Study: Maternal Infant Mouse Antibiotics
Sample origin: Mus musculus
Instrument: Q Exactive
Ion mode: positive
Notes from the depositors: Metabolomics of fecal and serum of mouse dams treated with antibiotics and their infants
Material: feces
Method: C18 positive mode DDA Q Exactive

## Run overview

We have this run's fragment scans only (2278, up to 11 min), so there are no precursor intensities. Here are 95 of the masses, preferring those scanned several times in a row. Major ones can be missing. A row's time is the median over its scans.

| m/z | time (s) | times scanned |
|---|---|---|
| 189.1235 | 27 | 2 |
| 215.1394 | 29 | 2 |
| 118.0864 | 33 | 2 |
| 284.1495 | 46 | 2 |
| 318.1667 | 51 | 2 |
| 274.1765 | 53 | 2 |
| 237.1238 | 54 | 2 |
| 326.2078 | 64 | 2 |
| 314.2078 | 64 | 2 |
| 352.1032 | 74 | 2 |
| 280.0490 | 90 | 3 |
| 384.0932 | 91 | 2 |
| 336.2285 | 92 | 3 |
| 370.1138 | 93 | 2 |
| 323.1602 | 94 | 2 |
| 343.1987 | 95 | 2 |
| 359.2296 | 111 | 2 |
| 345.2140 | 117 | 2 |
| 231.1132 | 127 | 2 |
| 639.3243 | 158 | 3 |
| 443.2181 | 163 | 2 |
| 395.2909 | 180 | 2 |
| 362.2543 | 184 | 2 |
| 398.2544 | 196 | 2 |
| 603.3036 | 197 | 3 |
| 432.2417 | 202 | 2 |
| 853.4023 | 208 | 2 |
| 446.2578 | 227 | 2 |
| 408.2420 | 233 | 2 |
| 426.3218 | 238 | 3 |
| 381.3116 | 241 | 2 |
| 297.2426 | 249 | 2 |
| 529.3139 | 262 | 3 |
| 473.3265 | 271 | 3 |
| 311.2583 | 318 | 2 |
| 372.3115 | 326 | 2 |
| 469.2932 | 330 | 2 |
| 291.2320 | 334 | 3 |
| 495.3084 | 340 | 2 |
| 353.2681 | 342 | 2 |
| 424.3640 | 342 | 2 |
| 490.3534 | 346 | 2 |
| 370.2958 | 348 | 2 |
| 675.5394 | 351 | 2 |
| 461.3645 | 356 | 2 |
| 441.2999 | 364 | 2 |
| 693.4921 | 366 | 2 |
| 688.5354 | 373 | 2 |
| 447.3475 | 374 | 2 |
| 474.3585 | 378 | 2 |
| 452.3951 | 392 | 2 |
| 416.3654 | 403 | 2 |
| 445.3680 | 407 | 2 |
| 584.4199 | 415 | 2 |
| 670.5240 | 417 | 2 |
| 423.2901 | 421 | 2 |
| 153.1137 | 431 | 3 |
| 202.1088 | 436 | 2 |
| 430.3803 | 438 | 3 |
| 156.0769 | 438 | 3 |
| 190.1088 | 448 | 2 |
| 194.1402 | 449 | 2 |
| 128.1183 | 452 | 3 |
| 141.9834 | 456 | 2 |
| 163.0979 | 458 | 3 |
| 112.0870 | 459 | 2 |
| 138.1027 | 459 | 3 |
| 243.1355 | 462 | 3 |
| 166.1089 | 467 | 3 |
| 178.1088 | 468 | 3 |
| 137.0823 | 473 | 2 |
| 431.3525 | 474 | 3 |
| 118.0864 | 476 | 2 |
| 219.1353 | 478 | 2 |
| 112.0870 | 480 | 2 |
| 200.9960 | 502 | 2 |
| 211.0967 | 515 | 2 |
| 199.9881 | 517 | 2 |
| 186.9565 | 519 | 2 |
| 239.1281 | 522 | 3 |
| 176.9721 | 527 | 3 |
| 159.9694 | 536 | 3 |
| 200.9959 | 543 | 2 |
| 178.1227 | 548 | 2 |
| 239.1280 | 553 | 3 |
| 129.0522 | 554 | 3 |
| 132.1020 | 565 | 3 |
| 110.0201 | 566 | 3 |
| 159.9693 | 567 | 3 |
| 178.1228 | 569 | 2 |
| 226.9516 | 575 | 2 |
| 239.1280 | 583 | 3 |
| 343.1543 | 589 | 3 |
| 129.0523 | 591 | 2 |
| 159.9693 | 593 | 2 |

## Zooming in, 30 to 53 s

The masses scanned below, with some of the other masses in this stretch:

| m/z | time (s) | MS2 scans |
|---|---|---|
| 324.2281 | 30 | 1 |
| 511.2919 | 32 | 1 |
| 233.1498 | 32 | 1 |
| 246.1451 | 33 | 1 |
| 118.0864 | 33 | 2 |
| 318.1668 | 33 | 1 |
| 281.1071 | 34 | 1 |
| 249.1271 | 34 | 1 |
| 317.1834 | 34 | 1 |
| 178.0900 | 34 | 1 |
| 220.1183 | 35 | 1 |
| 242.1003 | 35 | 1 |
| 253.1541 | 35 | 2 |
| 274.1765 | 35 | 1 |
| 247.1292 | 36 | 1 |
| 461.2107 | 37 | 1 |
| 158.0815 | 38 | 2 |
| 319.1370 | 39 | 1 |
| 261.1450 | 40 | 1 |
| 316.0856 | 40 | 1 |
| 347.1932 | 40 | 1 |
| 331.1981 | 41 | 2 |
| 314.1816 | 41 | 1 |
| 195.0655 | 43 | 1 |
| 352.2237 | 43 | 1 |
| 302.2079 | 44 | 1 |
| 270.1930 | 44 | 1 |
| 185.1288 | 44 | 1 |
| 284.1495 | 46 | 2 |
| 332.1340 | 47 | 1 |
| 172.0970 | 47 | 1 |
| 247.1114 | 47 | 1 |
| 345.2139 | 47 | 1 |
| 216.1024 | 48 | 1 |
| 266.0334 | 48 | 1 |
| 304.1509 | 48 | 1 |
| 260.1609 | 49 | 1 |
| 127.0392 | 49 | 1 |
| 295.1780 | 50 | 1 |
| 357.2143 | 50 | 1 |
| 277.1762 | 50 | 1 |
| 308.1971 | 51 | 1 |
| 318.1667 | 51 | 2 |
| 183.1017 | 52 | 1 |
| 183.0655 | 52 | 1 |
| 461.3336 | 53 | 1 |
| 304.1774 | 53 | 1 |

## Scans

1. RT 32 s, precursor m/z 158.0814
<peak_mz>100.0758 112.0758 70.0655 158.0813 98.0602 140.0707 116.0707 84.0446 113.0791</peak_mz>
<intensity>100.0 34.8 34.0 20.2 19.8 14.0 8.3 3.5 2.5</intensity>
The ion is C7H12NO3+.
Peaks: 70.0655: C4H8N+ (C3H4O3 lost); 98.0602: C5H8NO+ (C2H4O2 lost); 100.0758: C5H10NO+ (C2H2O2 lost); 112.0758: C6H10NO+ (CH2O2 lost); 116.0707: C5H10NO2+ (C2H2O lost); 140.0707: C7H10NO2+ (H2O lost); 158.0813: C7H12NO3+ precursor

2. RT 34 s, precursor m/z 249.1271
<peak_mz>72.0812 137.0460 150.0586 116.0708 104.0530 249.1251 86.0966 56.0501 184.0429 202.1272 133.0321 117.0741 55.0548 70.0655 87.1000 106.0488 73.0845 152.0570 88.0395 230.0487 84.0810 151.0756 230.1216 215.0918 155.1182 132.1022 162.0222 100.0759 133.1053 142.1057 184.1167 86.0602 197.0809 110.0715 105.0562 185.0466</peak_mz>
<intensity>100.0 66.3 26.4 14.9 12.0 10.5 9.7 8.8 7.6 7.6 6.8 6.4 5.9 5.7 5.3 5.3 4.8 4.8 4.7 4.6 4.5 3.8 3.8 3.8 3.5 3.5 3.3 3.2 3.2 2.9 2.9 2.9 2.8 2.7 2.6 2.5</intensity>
[M+H]+ of C10H20N2O3S; probably CSCCC(NC(=O)C(N)C(C)C)C(=O)O or a near isomer.
Peaks: 55.0548: C4H7+; 56.0501: C3H6N+; 70.0655: C4H8N+; 72.0812: C4H10N+; 84.0810: C5H10N+; 86.0966: C5H12N+; 88.0395: C3H6NO2+; 104.0530: C4H10NS+; 116.0708: C5H10NO2+; 133.0321: C5H9O2S+; 150.0586: C5H12NO2S+ (C5H9NO lost); 249.1251: C10H21N2O3S+ precursor

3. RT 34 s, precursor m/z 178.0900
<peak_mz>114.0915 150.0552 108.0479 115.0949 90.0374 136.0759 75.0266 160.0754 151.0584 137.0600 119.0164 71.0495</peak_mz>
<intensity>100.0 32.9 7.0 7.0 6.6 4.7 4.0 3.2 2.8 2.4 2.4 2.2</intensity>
Ion formula probably C7H16NO2S+. This spectrum alone may not be enough to confirm it.
Peaks: 90.0374: C3H8NS+ (C4H8O2 lost); 108.0479: C3H10NOS+ (C4H6O lost); 114.0915: C6H12NO+ (CH4OS lost)

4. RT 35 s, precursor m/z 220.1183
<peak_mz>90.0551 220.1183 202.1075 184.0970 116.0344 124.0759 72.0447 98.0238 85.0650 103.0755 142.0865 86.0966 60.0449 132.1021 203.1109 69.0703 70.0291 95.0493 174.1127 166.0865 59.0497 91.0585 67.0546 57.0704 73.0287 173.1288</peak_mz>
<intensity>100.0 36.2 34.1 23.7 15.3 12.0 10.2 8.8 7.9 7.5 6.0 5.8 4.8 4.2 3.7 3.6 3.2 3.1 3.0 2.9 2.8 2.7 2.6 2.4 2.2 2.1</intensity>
[M+H]+ of pantothenic acid (C9H17NO5); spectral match. CC(C)(CO)C(O)C(=O)NCCC(=O)O.
Peaks: 57.0704: C4H9+; 59.0497: C3H7O+; 67.0546: C5H7+; 69.0703: C5H9+; 70.0291: C3H4NO+; 72.0447: C3H6NO+; 73.0287: C3H5O2+; 85.0650: C5H9O+; 86.0966: C5H12N+; 90.0551: C3H8NO2+; 95.0493: C6H7O+; 98.0238: C4H4NO2+; 103.0755: C5H11O2+ from *C(O)C(C)(C)CO; 116.0344: C4H6NO3+ from *C(=O)NCCC(=O)O; 124.0759: C7H10NO+; 142.0865: C7H12NO2+ (C2H6O3 lost); 166.0865: C9H12NO2+ (3 H2O lost); 174.1127: C8H16NO3+ (CH2O2 lost); 184.0970: C9H14NO3+ (2 H2O lost); 202.1075: C9H16NO4+ (H2O lost); 220.1183: C9H18NO5+ precursor

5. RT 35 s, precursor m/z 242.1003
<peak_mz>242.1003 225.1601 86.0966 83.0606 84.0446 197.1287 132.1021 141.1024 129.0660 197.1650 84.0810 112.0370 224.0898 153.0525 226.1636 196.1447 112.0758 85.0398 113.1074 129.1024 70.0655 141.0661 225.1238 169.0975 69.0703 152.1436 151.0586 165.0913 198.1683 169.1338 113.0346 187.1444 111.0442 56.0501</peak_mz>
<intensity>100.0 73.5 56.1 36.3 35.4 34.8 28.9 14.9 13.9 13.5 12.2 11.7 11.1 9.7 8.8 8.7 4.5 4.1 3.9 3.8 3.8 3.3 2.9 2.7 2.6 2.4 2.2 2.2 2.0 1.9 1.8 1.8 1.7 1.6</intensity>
Comes out with scan 4, and the two masses fit one molecule, C9H17NO5, as [M+H]+ there and [M+Na]+ here. So this ion is probably C9H17NNaO5+.

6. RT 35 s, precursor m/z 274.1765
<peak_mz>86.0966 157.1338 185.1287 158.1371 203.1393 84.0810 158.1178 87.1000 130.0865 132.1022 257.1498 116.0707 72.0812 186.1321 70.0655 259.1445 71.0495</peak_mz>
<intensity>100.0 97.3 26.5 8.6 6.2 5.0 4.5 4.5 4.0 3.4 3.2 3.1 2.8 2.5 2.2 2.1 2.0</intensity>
Likely formula C12H23N3O4 ([M+H]+, ion C12H24N3O4+).
Peaks: 84.0810: C5H10N+; 86.0966: C5H12N+; 157.1338: C8H17N2O+; 158.1178: C8H16NO2+; 185.1287: C9H17N2O2+ (C3H7NO2 lost); 203.1393: C9H19N2O3+ (C3H5NO lost)
Candidates for C12H23N3O4 [M+H]+, with the chance of each: Ile-Ala-Ala, CCC(C)C(N)C(=O)NC(C)C(=O)NC(C)C(=O)O, p=0.13; Leu-Ala-Ala, CC(C)CC(N)C(=O)NC(C)C(=O)NC(C)C(=O)O, p=0.07; Ala-Ile-Ala, CCC(C)C(NC(=O)C(C)N)C(=O)NC(C)C(=O)O, p=0.05; Ala-Leu-Ala, CC(C)CC(NC(=O)C(C)N)C(=O)NC(C)C(=O)O, p=0.03; something else, p=0.72

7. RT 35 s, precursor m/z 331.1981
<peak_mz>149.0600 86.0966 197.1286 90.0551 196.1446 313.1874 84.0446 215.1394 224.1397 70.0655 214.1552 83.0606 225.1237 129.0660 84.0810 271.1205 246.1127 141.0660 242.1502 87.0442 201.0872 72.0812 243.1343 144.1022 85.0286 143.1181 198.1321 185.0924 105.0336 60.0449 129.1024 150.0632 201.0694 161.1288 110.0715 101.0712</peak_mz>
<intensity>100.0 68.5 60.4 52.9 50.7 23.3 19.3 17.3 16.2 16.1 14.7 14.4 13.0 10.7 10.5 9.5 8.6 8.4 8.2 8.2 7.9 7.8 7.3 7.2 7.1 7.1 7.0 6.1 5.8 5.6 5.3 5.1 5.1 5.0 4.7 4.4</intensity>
Likely formula C14H26N4O5 ([M+H]+, ion C14H27N4O5+).
Peaks: 60.0449: C2H6NO+; 70.0655: C4H8N+; 72.0812: C4H10N+; 83.0606: C4H7N2+; 84.0446: C4H6NO+; 84.0810: C5H10N+; 85.0286: C4H5O2+; 86.0966: C5H12N+; 87.0442: C4H7O2+; 90.0551: C3H8NO2+; 101.0712: C4H9N2O+; 105.0336: C7H5O+; 110.0715: C5H8N3+; 129.0660: C5H9N2O2+; 129.1024: C6H13N2O+; 141.0660: C6H9N2O2+; 143.1181: C7H15N2O+; 144.1022: C7H14NO2+; 149.0600: C9H9O2+; 161.1288: C7H17N2O2+; 185.0924: C8H13N2O3+; 196.1446: C10H18N3O+; 197.1286: C10H17N2O2+; 201.0872: C8H13N2O4+; 214.1552: C10H20N3O2+; 215.1394: C10H19N2O3+; 224.1397: C11H18N3O2+; 225.1237: C11H17N2O3+; 242.1502: C11H20N3O3+ (C3H7NO2 lost); 243.1343: C11H19N2O4+ (C3H8N2O lost); 313.1874: C14H25N4O4+ (H2O lost)
Candidates for C14H26N4O5 [M+H]+, with the chance of each: Gln-Leu-Ala, CC(C)CC(NC(=O)C(N)CCC(N)=O)C(=O)NC(C)C(=O)O, p=0.23; Gln-Ile-Ala, CCC(C)C(NC(=O)C(N)CCC(N)=O)C(=O)NC(C)C(=O)O, p=0.03; something else, p=0.74

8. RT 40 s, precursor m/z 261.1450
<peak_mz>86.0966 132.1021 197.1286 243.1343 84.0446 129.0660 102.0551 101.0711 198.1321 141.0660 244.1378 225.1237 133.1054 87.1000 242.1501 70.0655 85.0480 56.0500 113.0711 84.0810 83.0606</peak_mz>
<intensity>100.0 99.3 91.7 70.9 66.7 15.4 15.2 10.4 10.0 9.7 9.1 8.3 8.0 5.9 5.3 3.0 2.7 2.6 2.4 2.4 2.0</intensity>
Likely formula C11H20N2O5 ([M+H]+, ion C11H21N2O5+).
Peaks: 84.0446: C4H6NO+; 86.0966: C5H12N+; 101.0711: C4H9N2O+; 102.0551: C4H8NO2+; 129.0660: C5H9N2O2+; 132.1021: C6H14NO2+; 141.0660: C6H9N2O2+; 197.1286: C10H17N2O2+ (CH2O2 + H2O lost); 225.1237: C11H17N2O3+ (2 H2O lost); 243.1343: C11H19N2O4+ (H2O lost)
Candidates for C11H20N2O5 [M+H]+, with the chance of each: glutamylisoleucine, CCC(C)C(NC(=O)C(N)CCC(=O)O)C(=O)O, p=0.43; Glu-Leu, CC(C)CC(NC(=O)C(N)CCC(=O)O)C(=O)O, p=0.03; gamma-Glu-Ile, CCC(C)C(NC(=O)CCC(N)C(=O)O)C(=O)O, p=0.03; something else, p=0.51

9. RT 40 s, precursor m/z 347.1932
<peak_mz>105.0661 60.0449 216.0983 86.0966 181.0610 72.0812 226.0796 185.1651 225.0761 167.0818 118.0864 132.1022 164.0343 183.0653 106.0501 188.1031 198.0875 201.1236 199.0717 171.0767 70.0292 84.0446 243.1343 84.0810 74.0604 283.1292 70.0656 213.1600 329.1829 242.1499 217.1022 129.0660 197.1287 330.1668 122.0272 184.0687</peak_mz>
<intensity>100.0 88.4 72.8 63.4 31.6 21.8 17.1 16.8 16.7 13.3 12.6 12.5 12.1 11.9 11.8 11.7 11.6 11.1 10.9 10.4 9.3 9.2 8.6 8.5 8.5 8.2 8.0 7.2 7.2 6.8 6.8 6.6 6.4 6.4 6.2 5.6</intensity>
Tentatively Ser-Gln-Ile, CCC(C)C(NC(=O)C(CCC(N)=O)NC(=O)C(N)CO)C(=O)O or a related isomer (C14H26N4O6, [M+H]+).
Peaks: 60.0449: C2H6NO+; 70.0292: C3H4NO+; 70.0656: C4H8N+; 72.0812: C4H10N+; 74.0604: C3H8NO+; 84.0446: C4H6NO+; 84.0810: C5H10N+; 86.0966: C5H12N+; 105.0661: C3H9N2O2+; 106.0501: C3H8NO3+; 118.0864: C5H12NO2+; 129.0660: C5H9N2O2+; 132.1022: C6H14NO2+; 164.0343: C8H6NO3+; 167.0818: C8H11N2O2+; 171.0767: C7H11N2O3+; 181.0610: C8H9N2O3+; 183.0653: C9H11O4+; 185.1651: C10H21N2O+; 188.1031: C7H14N3O3+; 197.1287: C10H17N2O2+; 198.0875: C8H12N3O3+; 199.0717: C8H11N2O4+; 201.1236: C9H17N2O3+; 213.1600: C11H21N2O2+; 216.0983: C8H14N3O4+; 225.0761: C11H13O5+; 242.1499: C11H20N3O3+; 243.1343: C11H19N2O4+; 283.1292: C13H19N2O5+; 329.1829: C14H25N4O5+ (H2O lost); 330.1668: C14H24N3O6+ (NH3 lost)
Candidates for C14H26N4O6 [M+H]+, with the chance of each: Ser-Gln-Ile, CCC(C)C(NC(=O)C(CCC(N)=O)NC(=O)C(N)CO)C(=O)O, p=0.13; Ser-Gln-Leu, CC(C)CC(NC(=O)C(CCC(N)=O)NC(=O)C(N)CO)C(=O)O, p=0.10; something else, p=0.77

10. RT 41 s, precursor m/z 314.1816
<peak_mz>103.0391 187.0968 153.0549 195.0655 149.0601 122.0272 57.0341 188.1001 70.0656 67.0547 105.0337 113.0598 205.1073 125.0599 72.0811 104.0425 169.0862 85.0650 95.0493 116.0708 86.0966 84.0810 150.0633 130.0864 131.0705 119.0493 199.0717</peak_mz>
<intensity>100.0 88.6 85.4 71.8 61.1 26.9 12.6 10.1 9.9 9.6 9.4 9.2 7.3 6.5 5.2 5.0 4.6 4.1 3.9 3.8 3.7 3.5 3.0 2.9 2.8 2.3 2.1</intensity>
Ion formula probably C12H28NO8+. Another ion of the same compound would help confirm this.
Peaks: 57.0341: C3H5O+; 67.0547: C5H7+; 85.0650: C5H9O+; 103.0391: C4H7O3+; 105.0337: C7H5O+; 113.0598: C6H9O2+; 125.0599: C7H9O2+; 149.0601: C9H9O2+; 153.0549: C8H9O3+; 169.0862: C9H13O3+; 187.0968: C9H15O4+; 205.1073: C9H17O5+

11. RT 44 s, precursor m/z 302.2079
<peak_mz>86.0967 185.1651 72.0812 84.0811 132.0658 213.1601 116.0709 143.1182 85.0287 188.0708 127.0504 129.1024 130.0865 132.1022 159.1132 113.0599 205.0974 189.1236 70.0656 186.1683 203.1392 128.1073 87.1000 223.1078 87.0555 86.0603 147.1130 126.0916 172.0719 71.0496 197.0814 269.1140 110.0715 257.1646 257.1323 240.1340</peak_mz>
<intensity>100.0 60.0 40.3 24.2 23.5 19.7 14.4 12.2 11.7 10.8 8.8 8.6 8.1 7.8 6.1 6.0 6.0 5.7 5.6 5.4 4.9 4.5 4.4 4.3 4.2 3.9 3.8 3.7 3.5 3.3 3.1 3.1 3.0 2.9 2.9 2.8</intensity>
Likely formula C14H27N3O4 ([M+H]+, ion C14H28N3O4+). Likely class: Polypeptides.
Peaks: 70.0656: C4H8N+; 72.0812: C4H10N+; 84.0811: C5H10N+; 85.0287: C4H5O2+; 86.0967: C5H12N+; 87.0555: C3H7N2O+; 113.0599: C6H9O2+; 116.0709: C5H10NO2+; 127.0504: C5H7N2O2+; 128.1073: C7H14NO+; 129.1024: C6H13N2O+; 130.0865: C6H12NO2+; 132.0658: C5H10NO3+; 132.1022: C6H14NO2+; 143.1182: C7H15N2O+; 159.1132: C7H15N2O2+; 185.1651: C10H21N2O+; 189.1236: C8H17N2O3+; 203.1392: C9H19N2O3+ (C5H9NO lost); 213.1601: C11H21N2O2+ (C3H7NO2 lost)
Candidates for C14H27N3O4 [M+H]+, with the chance of each: Ile-Val-Ala, CCC(C)C(N)C(=O)NC(C(=O)NC(C)C(=O)O)C(C)C, p=0.06; Val-Ile-Ala, CCC(C)C(NC(=O)C(N)C(C)C)C(=O)NC(C)C(=O)O, p=0.04; something else, p=0.90

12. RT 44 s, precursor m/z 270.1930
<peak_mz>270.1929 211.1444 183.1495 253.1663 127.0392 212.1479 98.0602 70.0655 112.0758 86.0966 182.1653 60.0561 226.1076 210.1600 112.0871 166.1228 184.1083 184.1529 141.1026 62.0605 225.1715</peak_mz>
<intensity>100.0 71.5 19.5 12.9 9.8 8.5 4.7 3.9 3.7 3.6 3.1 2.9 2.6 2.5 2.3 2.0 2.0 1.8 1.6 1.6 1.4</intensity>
Tentatively cyclo(L-Leu-Arg), CC(C)CC1NC(=O)C(CCCNC(=N)N)NC1=O or a related isomer (C12H23N5O2, [M+H]+). Likely class: Carboxylic acids and derivatives.
Peaks: 70.0655: C4H8N+; 86.0966: C5H12N+; 98.0602: C5H8NO+; 112.0758: C6H10NO+; 182.1653: C10H20N3+ (C2H4N2O2 lost); 183.1495: C10H19N2O+ (C2H5N3O lost); 211.1444: C11H19N2O2+ (CH5N3 lost); 253.1663: C12H21N4O2+ (NH3 lost); 270.1929: C12H24N5O2+ precursor
Candidates for C12H23N5O2 [M+H]+, with the chance of each: cyclo(L-Leu-Arg), CC(C)CC1NC(=O)C(CCCNC(=N)N)NC1=O, p=0.36; CCC(C)C1NC(=O)C(CCCNC(=N)N)NC1=O (in silico), p=0.08; something else, p=0.56

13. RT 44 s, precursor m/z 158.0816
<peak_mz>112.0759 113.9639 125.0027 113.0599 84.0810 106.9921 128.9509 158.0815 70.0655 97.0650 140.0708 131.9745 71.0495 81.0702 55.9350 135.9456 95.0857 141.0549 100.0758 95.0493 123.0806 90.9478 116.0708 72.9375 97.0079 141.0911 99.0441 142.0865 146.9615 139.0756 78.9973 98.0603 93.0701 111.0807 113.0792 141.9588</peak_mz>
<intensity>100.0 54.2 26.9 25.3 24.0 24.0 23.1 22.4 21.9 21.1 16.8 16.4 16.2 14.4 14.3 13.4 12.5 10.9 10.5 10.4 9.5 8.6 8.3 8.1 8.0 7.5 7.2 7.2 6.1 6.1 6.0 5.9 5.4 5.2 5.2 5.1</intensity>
Likely formula C7H11NO3 ([M+H]+, ion C7H12NO3+).
Peaks: 70.0655: C4H8N+ (C3H4O3 lost); 71.0495: C4H7O+ (C3H5NO2 lost); 81.0702: C6H9+ (CH3NO3 lost); 84.0810: C5H10N+ (C2H2O3 lost); 95.0493: C6H7O+ (CH5NO2 lost); 97.0650: C6H9O+ (CH3NO2 lost); 98.0603: C5H8NO+ (C2H4O2 lost); 99.0441: C5H7O2+ (C2H5NO lost); 100.0758: C5H10NO+ (C2H2O2 lost); 112.0759: C6H10NO+ (CH2O2 lost); 113.0599: C6H9O2+ (CH3NO lost); 116.0708: C5H10NO2+ (C2H2O lost); 140.0708: C7H10NO2+ (H2O lost); 141.0549: C7H9O3+ (NH3 lost); 158.0815: C7H12NO3+ precursor

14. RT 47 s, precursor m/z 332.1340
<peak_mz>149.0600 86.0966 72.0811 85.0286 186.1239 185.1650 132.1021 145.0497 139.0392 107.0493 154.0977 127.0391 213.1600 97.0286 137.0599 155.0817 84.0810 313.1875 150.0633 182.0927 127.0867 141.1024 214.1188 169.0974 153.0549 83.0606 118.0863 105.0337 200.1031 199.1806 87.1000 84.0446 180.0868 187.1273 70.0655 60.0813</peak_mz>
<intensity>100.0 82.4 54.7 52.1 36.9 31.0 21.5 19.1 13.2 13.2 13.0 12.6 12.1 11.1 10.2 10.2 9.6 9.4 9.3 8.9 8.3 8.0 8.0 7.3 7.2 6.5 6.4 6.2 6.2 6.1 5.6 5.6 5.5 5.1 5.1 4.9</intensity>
The ion is C14H22NO8+. This scan alone may not settle the call.
Peaks: 85.0286: C4H5O2+; 97.0286: C5H5O2+; 105.0337: C7H5O+; 107.0493: C7H7O+; 127.0391: C6H7O3+; 137.0599: C8H9O2+; 139.0392: C7H7O3+; 145.0497: C6H9O4+; 149.0600: C9H9O2+; 153.0549: C8H9O3+; 180.0868: C6H14NO5+

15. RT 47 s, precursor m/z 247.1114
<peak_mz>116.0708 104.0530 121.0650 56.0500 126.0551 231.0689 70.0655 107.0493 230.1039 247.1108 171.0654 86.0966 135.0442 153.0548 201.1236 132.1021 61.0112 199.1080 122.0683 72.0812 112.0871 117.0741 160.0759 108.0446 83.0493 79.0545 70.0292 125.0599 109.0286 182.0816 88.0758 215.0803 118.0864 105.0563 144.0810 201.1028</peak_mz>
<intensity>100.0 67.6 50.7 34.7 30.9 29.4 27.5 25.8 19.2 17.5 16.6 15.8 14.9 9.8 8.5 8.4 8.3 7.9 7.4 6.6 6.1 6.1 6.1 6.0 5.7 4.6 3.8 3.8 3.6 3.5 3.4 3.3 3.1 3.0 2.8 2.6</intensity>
Ion formula probably C10H19N2O3S+.
Peaks: 56.0500: C3H6N+; 61.0112: C2H5S+; 70.0655: C4H8N+; 72.0812: C4H10N+; 79.0545: C6H7+; 83.0493: C5H7O+; 86.0966: C5H12N+; 104.0530: C4H10NS+; 107.0493: C7H7O+; 108.0446: C6H6NO+; 116.0708: C5H10NO2+; 121.0650: C8H9O+; 126.0551: C6H8NO2+; 132.1021: C6H14NO2+; 135.0442: C8H7O2+; 153.0548: C8H9O3+; 160.0759: C10H10NO+; 199.1080: C9H15N2O3+ (CH4S lost); 201.1236: C9H17N2O3+ (CH2S lost); 247.1108: C10H19N2O3S+ precursor
Candidates for C10H18N2O3S [M+H]+, with the chance of each: Methionylproline, CSCCC(N)C(=O)N1CCCC1C(=O)O, p=0.39; something else, p=0.61

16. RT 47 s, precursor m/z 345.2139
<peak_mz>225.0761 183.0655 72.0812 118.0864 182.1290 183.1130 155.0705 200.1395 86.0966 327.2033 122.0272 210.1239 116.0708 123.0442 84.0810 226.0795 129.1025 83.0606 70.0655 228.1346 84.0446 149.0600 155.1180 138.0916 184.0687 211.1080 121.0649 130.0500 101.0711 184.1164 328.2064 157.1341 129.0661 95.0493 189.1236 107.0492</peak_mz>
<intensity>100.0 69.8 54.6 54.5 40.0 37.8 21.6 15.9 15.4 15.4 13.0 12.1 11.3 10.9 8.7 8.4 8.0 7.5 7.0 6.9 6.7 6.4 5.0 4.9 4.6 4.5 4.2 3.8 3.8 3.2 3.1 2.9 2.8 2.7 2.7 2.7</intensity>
Mass differences fit H2O to 327.2033. Fragments with one fitting formula: 155.1180 C8H15N2O+, 155.0705 C8H11O3+, 129.1025 C6H13N2O+, 123.0442 C7H7O2+, 118.0864 C5H12NO2+, 116.0708 C5H10NO2+, 86.0966 C5H12N+, 84.0810 C5H10N+, 84.0446 C4H6NO+, 83.0606 C4H7N2+, 72.0812 C4H10N+, 70.0655 C4H8N+. Possible markers: 86.0966 (leucine or isoleucine immonium).

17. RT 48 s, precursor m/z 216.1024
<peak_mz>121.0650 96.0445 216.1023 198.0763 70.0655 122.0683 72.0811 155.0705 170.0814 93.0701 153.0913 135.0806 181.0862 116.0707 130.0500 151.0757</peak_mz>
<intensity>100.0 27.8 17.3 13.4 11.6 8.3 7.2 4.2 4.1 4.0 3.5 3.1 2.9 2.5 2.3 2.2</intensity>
The ion is C13H14NO2+.
Peaks: 70.0655: C4H8N+; 96.0445: C5H6NO+; 121.0650: C8H9O+ (C5H5NO lost); 216.1023: C13H14NO2+ precursor

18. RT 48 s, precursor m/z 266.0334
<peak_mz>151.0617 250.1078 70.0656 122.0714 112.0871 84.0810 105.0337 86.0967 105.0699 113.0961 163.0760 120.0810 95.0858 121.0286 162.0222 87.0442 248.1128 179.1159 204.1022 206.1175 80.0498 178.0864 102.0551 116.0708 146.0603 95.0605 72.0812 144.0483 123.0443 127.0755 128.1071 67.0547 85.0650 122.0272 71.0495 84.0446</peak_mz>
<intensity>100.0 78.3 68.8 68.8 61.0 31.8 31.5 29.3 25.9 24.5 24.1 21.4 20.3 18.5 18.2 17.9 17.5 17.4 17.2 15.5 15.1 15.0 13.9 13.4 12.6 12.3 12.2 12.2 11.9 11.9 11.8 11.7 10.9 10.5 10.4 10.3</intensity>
Fragments with one fitting formula: 151.0617 C6H7N4O+, 127.0755 C7H11O2+, 123.0443 C7H7O2+, 122.0714 C6H8N3+, 116.0708 C5H10NO2+, 105.0699 C8H9+, 102.0551 C4H8NO2+, 95.0605 C5H7N2+, 87.0442 C4H7O2+, 85.0650 C5H9O+, 84.0810 C5H10N+, 84.0446 C4H6NO+, 80.0498 C5H6N+, 72.0812 C4H10N+, 71.0495 C4H7O+, 70.0656 C4H8N+, 67.0547 C5H7+. Possible markers: 84.0810 (lysine or pipecolate immonium), 70.0656 (proline immonium).

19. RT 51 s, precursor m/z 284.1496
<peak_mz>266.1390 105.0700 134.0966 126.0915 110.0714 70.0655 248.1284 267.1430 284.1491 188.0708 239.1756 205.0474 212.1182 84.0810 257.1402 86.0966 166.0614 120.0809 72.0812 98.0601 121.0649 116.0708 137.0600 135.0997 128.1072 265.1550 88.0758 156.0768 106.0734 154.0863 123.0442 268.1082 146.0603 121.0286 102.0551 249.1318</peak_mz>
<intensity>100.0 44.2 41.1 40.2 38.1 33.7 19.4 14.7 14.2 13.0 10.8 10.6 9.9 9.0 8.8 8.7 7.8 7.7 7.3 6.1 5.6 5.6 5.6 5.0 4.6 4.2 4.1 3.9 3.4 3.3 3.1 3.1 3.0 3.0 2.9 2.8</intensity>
Likely formula C14H21NO5 ([M+H]+, ion C14H22NO5+).
Peaks: 70.0655: C4H8N+; 72.0812: C4H10N+; 84.0810: C5H10N+; 86.0966: C5H12N+; 88.0758: C4H10NO+; 98.0601: C5H8NO+; 105.0700: C8H9+; 116.0708: C5H10NO2+; 120.0809: C8H10N+; 121.0649: C8H9O+; 126.0915: C7H12NO+; 128.1072: C7H14NO+; 134.0966: C9H12N+; 137.0600: C8H9O2+; 188.0708: C11H10NO2+; 248.1284: C14H18NO3+ (2 H2O lost); 266.1390: C14H20NO4+ (H2O lost); 284.1491: C14H22NO5+ precursor

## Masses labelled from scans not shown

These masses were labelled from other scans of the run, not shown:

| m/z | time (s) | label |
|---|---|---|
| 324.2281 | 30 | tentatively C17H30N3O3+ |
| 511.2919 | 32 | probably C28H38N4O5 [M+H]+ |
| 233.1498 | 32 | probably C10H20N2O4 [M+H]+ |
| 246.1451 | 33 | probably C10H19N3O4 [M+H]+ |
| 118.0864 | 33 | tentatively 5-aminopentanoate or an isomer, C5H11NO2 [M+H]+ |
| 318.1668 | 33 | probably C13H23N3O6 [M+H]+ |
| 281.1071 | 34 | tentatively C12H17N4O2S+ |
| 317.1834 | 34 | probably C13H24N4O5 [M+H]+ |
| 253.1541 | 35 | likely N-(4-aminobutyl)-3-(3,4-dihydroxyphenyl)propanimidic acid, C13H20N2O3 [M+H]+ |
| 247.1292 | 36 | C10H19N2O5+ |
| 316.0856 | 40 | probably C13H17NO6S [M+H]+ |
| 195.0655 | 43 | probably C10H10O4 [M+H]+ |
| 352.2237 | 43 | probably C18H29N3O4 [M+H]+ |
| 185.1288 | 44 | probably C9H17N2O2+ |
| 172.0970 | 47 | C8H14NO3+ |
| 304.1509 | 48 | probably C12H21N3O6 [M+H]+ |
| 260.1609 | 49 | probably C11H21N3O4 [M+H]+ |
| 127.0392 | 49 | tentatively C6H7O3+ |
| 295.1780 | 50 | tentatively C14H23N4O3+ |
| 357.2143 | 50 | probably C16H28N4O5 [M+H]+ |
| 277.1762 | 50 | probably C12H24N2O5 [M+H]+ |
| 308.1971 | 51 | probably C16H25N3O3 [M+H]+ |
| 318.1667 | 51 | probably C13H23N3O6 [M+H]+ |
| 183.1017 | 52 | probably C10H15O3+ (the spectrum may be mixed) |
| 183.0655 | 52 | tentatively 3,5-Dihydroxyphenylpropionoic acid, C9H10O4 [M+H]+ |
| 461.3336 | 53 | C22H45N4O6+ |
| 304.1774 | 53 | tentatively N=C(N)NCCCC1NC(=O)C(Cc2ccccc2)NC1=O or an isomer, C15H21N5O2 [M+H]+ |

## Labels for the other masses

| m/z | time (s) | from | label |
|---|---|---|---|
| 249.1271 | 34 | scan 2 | likely CSCCC(NC(=O)C(N)C(C)C)C(=O)O or an isomer, C10H20N2O3S [M+H]+ |
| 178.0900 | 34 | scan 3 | tentatively C7H16NO2S+ |
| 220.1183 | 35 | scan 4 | putatively pantothenic acid, C9H17NO5 [M+H]+ |
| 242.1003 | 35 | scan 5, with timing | probably [M+Na]+ of the molecule that gives 220.1183 (putatively pantothenic acid) |
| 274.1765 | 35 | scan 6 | probably C12H23N3O4 [M+H]+ |
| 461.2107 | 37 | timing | probably [2M+Na]+ of the molecule that gives 220.1183 (putatively pantothenic acid) |
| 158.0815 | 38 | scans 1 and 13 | probably C7H11NO3 [M+H]+ |
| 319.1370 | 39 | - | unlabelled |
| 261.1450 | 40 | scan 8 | probably C11H20N2O5 [M+H]+ |
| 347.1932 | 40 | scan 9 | tentatively Ser-Gln-Ile or an isomer, C14H26N4O6 [M+H]+ |
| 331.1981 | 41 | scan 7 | probably C14H26N4O5 [M+H]+ |
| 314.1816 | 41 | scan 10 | tentatively C12H28NO8+ |
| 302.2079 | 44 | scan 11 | probably C14H27N3O4 [M+H]+ |
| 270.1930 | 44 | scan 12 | tentatively cyclo(L-Leu-Arg) or an isomer, C12H23N5O2 [M+H]+ |
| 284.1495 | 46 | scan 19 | probably C14H21NO5 [M+H]+ |
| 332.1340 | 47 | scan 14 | probably C14H22NO8+ |
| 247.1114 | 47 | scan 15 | tentatively C10H19N2O3S+ |
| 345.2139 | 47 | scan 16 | unlabelled |
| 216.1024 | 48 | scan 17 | C13H14NO2+ |
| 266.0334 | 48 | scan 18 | unlabelled |

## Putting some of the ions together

- At 35 s, 3 masses probably come from one molecule, putatively pantothenic acid (C9H17NO5): 220.1183 [M+H]+, 242.1003 [M+Na]+ and 461.2107 [2M+Na]+.